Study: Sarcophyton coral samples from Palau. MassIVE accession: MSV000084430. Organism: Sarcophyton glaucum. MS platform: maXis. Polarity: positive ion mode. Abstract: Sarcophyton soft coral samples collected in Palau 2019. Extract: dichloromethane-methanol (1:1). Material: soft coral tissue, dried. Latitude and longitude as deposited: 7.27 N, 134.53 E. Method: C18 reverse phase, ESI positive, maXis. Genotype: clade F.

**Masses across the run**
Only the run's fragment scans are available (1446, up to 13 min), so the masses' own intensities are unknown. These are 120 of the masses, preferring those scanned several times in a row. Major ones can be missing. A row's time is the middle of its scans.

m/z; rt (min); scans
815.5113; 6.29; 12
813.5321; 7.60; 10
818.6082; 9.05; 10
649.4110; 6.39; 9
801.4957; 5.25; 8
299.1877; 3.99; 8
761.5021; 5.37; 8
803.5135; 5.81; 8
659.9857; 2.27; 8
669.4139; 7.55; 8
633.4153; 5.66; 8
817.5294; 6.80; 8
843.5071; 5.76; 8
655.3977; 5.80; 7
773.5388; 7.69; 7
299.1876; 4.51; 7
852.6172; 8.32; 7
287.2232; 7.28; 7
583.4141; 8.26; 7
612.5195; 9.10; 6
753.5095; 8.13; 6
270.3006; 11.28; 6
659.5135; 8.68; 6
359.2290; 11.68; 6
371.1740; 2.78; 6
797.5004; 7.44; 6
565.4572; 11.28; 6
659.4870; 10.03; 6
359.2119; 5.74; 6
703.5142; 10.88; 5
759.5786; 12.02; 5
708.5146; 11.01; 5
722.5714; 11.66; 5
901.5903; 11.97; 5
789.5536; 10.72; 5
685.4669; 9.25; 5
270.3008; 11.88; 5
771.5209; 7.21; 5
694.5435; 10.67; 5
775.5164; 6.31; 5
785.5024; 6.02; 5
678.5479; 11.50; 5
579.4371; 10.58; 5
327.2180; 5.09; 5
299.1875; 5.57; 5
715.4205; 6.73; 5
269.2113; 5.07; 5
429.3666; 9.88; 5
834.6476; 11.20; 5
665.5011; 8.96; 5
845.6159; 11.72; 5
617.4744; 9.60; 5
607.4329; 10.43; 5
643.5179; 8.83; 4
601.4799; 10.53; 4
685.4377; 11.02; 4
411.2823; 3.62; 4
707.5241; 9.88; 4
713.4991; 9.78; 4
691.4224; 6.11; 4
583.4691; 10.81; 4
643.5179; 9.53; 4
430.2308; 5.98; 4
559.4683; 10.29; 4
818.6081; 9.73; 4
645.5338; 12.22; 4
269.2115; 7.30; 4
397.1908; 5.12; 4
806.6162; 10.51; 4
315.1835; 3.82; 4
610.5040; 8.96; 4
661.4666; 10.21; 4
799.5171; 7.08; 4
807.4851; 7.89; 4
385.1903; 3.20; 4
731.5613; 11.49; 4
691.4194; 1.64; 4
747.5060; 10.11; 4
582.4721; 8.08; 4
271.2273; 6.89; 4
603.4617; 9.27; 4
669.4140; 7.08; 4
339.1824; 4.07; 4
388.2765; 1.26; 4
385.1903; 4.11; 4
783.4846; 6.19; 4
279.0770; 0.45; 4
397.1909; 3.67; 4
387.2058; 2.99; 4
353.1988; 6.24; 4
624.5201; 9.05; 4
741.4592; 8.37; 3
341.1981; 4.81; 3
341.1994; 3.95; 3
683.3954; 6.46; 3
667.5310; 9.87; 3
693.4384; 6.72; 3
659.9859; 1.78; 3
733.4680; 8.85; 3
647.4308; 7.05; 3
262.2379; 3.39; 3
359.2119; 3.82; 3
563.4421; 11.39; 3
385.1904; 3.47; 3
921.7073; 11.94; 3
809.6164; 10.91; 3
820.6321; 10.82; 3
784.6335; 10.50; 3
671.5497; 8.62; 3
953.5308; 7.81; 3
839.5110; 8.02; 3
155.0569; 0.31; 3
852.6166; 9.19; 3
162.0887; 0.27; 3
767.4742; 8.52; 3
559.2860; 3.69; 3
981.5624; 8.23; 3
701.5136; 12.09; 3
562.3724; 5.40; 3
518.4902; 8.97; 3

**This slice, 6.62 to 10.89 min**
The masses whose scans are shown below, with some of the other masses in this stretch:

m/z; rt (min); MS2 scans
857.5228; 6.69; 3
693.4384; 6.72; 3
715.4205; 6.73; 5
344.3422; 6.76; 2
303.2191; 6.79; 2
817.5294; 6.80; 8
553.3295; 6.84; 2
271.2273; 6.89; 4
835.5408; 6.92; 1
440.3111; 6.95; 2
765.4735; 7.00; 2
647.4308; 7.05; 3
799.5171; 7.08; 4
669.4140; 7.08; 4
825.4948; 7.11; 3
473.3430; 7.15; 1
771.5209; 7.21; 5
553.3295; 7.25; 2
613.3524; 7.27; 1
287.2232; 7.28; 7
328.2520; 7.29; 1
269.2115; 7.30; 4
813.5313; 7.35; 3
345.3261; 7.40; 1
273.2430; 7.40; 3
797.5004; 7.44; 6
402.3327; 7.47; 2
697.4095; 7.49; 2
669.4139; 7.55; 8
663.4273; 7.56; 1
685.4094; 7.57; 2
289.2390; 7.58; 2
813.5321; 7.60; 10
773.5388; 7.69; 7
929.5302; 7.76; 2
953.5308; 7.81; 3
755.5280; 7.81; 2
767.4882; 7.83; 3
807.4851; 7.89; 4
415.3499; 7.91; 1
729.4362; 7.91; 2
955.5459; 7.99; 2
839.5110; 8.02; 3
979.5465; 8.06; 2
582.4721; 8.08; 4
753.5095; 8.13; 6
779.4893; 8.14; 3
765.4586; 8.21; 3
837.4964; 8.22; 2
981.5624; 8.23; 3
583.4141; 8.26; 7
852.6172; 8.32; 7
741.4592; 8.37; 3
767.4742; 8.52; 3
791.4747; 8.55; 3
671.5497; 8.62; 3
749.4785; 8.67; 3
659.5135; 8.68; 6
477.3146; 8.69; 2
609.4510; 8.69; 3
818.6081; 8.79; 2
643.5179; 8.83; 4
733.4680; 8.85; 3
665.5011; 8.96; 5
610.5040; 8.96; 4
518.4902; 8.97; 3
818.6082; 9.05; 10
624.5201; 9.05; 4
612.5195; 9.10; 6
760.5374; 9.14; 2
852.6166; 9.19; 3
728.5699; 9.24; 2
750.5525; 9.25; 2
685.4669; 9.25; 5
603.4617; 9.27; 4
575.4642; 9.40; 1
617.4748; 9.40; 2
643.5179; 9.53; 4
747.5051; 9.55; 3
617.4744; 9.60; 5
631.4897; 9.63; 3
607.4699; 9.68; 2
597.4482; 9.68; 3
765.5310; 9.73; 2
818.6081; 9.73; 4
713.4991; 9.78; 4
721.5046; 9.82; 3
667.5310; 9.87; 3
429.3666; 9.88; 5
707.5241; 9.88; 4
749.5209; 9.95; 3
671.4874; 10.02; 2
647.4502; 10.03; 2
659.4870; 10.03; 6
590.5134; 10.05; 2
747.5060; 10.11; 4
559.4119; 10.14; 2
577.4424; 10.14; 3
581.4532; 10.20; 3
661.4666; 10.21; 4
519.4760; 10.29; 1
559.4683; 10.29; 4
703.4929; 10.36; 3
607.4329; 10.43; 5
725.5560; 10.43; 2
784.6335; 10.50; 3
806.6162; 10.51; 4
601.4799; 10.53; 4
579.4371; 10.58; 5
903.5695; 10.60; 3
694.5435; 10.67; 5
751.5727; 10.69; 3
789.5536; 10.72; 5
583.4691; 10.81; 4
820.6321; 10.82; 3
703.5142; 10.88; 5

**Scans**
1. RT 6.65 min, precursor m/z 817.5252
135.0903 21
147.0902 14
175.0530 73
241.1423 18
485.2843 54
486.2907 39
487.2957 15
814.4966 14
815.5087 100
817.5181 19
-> No confident formula. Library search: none.

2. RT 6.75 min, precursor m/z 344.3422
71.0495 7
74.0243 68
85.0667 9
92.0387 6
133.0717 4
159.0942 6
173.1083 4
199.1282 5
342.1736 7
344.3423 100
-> Fragments with one fitting formula: 71.0495 C4H7O+. No confident formula. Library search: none.

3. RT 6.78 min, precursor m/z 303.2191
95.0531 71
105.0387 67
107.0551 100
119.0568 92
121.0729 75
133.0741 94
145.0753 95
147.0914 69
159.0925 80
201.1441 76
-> Fragments with one fitting formula: 147.0914 C9H11N2+. No confident formula. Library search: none.

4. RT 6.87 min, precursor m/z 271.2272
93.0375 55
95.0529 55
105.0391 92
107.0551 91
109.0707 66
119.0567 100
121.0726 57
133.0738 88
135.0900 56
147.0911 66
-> No confident formula. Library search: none.

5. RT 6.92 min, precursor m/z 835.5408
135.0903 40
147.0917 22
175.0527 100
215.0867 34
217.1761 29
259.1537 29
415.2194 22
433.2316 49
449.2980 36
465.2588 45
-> Fragments with one fitting formula: 147.0917 C9H11N2+. No confident formula. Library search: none.

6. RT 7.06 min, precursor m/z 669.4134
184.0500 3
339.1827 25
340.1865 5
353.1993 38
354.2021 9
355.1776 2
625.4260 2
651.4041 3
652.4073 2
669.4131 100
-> No confident formula. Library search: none.

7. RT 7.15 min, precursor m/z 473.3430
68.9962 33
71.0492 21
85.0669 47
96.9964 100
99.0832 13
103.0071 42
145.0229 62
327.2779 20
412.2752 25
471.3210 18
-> Fragments with one fitting formula: 71.0492 C4H7O+. No confident formula. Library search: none.

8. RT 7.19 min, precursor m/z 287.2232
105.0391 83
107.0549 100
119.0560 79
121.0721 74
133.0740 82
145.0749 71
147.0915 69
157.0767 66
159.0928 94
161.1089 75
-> Fragments with one fitting formula: 147.0915 C9H11N2+. No confident formula. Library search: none.

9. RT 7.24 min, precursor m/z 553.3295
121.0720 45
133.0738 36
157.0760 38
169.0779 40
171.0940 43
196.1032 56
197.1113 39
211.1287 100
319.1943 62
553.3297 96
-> Fragments with one fitting formula: 157.0760 C10H9N2+. No confident formula. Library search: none.

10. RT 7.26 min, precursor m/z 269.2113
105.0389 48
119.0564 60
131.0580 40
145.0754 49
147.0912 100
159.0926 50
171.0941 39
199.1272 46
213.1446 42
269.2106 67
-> No confident formula. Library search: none.

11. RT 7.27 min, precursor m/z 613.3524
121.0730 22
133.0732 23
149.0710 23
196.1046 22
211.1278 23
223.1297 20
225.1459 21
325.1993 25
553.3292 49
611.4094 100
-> Losses from the precursor: C2H4O2 to 553.3292. No confident formula. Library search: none.

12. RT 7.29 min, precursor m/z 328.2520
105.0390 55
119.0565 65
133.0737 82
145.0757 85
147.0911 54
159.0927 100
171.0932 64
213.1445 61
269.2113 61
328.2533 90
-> No confident formula. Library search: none.

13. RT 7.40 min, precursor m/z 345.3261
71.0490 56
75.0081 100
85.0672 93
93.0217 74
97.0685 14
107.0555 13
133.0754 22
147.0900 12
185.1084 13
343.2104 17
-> Fragments with one fitting formula: 133.0754 C8H9N2+, 75.0081 C2H3O3+, 71.0490 C4H7O+. No confident formula. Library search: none.

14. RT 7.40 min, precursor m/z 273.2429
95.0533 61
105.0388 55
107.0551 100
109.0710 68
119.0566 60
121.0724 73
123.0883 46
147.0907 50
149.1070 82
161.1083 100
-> No confident formula. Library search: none.

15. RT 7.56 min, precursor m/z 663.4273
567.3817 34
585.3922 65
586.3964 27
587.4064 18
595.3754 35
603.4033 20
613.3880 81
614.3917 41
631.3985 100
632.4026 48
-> Ion C41H59O7+, likely [M+H]+ of C41H58O7; structure open.

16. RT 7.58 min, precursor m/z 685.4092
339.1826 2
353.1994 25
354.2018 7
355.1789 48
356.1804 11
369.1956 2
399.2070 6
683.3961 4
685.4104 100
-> Appears at about the same time as scan 15, and together they fit one molecule, C41H58O7, as [M+H]+ there and [M+Na]+ here. The ion is then C41H58NaO7+.

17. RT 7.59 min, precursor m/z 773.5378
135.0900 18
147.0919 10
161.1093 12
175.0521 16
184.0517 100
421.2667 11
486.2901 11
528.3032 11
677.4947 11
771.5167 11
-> Fragments with one fitting formula: 147.0919 C9H11N2+. No confident formula. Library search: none.

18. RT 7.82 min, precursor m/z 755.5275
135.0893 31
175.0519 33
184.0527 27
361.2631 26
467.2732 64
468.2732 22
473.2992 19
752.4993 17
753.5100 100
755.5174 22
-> No confident formula. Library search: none.

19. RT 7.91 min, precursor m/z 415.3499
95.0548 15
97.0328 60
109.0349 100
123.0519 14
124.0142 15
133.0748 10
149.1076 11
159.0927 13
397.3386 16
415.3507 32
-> Losses from the precursor: H2O to 397.3386. Fragments with one fitting formula: 149.1076 C9H13N2+. No confident formula. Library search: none.

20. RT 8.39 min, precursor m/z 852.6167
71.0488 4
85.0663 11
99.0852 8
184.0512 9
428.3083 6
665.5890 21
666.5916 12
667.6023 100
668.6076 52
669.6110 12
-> Best ion formula, uncertain: C48H87NO9P+. Confidence 0.52.
Peak assignments:
668.6076 = C45H80O3+•
667.6023 = C45H79O3+
665.5890 = C45H77O3+
71.0488 = C4H7O+

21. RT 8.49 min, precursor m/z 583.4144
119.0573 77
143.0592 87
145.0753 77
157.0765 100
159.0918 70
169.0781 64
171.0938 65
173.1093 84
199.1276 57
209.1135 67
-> Fragments with one fitting formula: 159.0918 C10H11N2+, 157.0765 C10H9N2+. Often a marker: 159.0918 (tryptophan immonium); isomers are possible. No confident formula. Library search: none.

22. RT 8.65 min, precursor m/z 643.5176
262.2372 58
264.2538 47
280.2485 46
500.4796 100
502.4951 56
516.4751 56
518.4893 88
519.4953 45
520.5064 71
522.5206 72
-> No confident formula. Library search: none.

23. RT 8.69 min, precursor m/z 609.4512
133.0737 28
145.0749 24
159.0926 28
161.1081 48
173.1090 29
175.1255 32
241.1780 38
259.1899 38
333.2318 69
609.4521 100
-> No confident formula. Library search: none.

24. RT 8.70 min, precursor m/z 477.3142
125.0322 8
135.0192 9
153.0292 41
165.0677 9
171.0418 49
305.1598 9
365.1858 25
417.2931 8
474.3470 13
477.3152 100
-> Losses from the precursor: C2H4O2 to 417.2931. Fragments with one fitting formula: 153.0292 C6H5N2O3+. No confident formula. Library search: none.

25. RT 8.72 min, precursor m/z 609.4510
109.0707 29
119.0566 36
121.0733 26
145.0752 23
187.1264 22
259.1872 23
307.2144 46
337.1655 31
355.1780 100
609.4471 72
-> No confident formula. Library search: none.

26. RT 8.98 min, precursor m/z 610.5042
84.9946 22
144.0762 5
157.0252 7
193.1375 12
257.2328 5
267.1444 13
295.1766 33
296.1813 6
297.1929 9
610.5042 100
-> Fragments with one fitting formula: 144.0762 C5H10N3O2+. No confident formula. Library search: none.

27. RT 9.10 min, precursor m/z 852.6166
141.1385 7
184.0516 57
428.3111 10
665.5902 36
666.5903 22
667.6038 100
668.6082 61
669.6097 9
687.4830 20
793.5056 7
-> Best ion formula, uncertain: C48H87NO9P+. Confidence 0.52.
Peak assignments:
668.6082 = C41H83NO3P+
667.6038 = C45H79O3+

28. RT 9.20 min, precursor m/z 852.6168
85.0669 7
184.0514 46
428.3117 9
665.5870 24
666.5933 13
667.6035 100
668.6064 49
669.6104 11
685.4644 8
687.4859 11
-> Best ion formula, uncertain: C48H87NO9P+. Confidence 0.52.
Peak assignments:
687.4859 = C37H70NO8P+•
667.6035 = C45H79O3+
666.5933 = C41H81NO3P+
665.5870 = C45H77O3+

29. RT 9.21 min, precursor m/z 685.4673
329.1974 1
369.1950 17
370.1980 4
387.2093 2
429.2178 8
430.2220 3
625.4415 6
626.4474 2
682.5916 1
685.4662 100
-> Best ion formula, uncertain: C39H66NaO8+. This scan alone may not settle the call.

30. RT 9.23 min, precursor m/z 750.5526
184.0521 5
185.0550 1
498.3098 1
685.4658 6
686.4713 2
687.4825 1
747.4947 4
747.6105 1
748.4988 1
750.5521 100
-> Best ion formula, uncertain: C41H77NNaO9+. This ion alone may not settle the call.

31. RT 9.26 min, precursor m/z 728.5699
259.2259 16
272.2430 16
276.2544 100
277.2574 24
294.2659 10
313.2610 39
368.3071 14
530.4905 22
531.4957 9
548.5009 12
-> Best ion formula, uncertain: C41H78NO9+.

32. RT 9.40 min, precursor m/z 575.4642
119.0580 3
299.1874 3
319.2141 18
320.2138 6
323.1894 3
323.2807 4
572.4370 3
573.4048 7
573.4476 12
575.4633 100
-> No confident formula. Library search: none.

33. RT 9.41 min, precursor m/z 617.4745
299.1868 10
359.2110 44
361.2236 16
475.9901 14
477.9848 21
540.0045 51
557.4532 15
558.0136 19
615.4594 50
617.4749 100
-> Losses from the precursor: C2H4O2 to 557.4532. No confident formula. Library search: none.

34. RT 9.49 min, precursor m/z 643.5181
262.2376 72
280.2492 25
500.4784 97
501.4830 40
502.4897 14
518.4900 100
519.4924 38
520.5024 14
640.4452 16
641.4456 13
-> Best ion formula, uncertain: C36H72N2O5P+. This ion alone may not settle the call.

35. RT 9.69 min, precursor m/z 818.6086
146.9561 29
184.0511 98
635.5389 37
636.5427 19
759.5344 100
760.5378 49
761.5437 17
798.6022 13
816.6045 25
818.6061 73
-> Losses from the precursor: HF to 798.6022, C3H9N to 759.5344. No confident formula. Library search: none.

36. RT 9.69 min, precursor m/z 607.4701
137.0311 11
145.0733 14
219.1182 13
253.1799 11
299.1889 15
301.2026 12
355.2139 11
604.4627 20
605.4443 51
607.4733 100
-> No confident formula. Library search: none.

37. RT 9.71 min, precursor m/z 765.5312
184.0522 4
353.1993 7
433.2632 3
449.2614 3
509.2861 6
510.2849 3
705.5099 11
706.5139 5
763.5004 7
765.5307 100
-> Losses from the precursor: C2H4O2 to 705.5099. No confident formula. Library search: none.

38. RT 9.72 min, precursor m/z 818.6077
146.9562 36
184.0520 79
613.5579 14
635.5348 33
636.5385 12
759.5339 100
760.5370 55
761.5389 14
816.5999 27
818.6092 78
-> Losses from the precursor: C3H9N to 759.5339. No confident formula. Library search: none.

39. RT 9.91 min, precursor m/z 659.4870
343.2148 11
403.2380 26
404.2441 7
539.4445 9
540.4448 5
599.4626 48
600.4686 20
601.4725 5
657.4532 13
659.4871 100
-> Best ion formula, uncertain: C38H68NaO7+.

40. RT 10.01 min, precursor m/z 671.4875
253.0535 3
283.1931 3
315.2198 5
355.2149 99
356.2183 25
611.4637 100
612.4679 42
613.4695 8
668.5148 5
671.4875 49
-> [M+Na]+ of C39H68O7; a weak lead is Uvaricin, CCCCCCCCCCC(OC(C)=O)C1CCC(C2CCC(C(O)CCCCCCCCCCCCC3=CC(C)OC3=O)O2)O1 or something close to it.

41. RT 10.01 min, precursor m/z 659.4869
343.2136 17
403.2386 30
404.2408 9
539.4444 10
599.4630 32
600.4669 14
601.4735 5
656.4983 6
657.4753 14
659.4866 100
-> Best ion formula, uncertain: C38H68NaO7+.

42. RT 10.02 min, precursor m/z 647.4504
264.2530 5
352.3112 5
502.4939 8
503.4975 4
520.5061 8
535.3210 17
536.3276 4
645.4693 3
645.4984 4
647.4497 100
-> Best ion formula, uncertain: C36H64NaO8+. This scan alone may not settle the call.

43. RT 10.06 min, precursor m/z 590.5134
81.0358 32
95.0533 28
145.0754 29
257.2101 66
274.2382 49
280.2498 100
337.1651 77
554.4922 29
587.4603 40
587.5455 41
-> Losses from the precursor: 2 H2O to 554.4922. Fragments with one fitting formula: 145.0754 C9H9N2+. No confident formula. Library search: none.

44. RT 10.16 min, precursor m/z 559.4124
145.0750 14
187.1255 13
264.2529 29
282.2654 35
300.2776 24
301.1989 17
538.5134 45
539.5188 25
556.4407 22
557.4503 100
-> No confident formula. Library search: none.

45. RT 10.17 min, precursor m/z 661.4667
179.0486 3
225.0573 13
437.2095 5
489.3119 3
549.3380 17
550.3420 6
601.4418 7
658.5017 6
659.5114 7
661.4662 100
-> Best ion formula, uncertain: C37H66NaO8+.

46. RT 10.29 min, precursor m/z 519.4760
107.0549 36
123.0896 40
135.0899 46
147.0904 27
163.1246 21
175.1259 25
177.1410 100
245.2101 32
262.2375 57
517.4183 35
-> No confident formula. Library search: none.

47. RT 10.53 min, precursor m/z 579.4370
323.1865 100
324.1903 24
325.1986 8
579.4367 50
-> Formula candidates: C33H59N2O6+, score 0.19. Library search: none.

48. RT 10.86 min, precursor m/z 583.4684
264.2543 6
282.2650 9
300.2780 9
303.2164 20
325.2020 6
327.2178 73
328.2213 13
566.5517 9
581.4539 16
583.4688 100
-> Formula candidates: C33H63N2O6+, score 0.12. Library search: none.

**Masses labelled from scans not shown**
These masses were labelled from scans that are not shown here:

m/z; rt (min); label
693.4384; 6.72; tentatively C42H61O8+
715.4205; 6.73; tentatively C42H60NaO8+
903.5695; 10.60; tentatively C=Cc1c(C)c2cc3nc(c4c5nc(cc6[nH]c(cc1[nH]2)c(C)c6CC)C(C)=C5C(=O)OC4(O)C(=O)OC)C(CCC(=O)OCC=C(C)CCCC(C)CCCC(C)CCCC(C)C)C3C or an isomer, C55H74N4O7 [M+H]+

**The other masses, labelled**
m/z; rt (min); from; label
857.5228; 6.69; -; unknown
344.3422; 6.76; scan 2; unknown
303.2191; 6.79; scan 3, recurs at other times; unknown (perhaps background, or a peak's tail)
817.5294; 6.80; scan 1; unknown
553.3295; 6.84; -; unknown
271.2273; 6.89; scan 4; unknown
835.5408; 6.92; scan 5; unknown
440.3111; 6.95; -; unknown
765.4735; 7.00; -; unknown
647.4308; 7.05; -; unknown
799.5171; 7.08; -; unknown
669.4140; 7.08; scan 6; unknown
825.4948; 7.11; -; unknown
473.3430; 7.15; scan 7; unknown
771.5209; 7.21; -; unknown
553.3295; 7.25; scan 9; unknown
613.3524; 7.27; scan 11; unknown
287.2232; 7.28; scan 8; unknown
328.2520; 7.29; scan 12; unknown
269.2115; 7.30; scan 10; unknown
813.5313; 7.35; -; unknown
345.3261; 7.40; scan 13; unknown
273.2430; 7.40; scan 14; unknown
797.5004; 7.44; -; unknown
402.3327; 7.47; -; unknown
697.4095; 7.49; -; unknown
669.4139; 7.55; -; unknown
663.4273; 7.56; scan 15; probably C41H58O7 [M+H]+
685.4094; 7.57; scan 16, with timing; probably [M+Na]+ of the molecule that gives 663.4273 (C41H58O7)
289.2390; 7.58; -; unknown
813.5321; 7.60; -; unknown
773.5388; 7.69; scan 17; unknown
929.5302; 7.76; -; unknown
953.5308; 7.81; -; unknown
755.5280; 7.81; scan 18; unknown
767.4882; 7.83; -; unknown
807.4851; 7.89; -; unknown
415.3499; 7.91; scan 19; unknown
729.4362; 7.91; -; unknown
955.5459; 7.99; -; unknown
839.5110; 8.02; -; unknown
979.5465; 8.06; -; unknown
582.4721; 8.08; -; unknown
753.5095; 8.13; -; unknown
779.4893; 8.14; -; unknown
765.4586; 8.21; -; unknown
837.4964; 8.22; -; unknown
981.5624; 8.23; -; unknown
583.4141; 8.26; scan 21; unknown
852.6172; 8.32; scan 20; tentatively C48H87NO9P+
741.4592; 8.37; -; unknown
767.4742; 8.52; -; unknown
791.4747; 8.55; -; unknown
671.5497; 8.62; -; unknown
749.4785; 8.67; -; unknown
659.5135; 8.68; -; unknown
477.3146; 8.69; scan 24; unknown
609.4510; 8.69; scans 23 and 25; unknown
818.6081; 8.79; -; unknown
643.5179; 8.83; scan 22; unknown
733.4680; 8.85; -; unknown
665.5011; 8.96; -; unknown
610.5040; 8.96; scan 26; unknown
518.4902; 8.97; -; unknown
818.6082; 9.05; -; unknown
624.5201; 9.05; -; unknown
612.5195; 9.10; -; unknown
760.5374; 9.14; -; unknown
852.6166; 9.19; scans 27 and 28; tentatively C48H87NO9P+
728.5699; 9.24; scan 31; tentatively C41H78NO9+
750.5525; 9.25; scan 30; tentatively C41H77NNaO9+
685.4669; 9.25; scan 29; tentatively C39H66NaO8+
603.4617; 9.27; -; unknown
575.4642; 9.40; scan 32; unknown
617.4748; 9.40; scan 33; unknown
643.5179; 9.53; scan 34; tentatively C36H72N2O5P+
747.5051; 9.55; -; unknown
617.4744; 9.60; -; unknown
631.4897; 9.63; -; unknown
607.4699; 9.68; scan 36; unknown
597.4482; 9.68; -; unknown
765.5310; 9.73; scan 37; unknown
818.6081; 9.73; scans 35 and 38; unknown
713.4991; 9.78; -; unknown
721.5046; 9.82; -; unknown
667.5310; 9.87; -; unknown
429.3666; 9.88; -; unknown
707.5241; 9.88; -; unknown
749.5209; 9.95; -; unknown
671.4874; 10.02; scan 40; tentatively Uvaricin or an isomer, C39H68O7 [M+Na]+
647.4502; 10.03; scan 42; tentatively C36H64NaO8+
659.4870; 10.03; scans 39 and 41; tentatively C38H68NaO7+
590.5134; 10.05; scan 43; unknown
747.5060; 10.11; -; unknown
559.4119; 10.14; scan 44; unknown
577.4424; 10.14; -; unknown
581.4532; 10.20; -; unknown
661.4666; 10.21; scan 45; tentatively C37H66NaO8+
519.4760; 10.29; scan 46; unknown
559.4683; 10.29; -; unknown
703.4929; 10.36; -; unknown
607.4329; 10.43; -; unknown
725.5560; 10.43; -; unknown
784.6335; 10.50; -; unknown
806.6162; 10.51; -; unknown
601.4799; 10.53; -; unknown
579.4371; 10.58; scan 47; unknown
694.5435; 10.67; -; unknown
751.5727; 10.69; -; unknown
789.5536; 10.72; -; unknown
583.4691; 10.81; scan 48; unknown
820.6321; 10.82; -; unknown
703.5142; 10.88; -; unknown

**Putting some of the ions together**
- At 7.56 min, 2 masses probably come from one molecule, C41H58O7: 663.4273 [M+H]+ and 685.4094 [M+Na]+.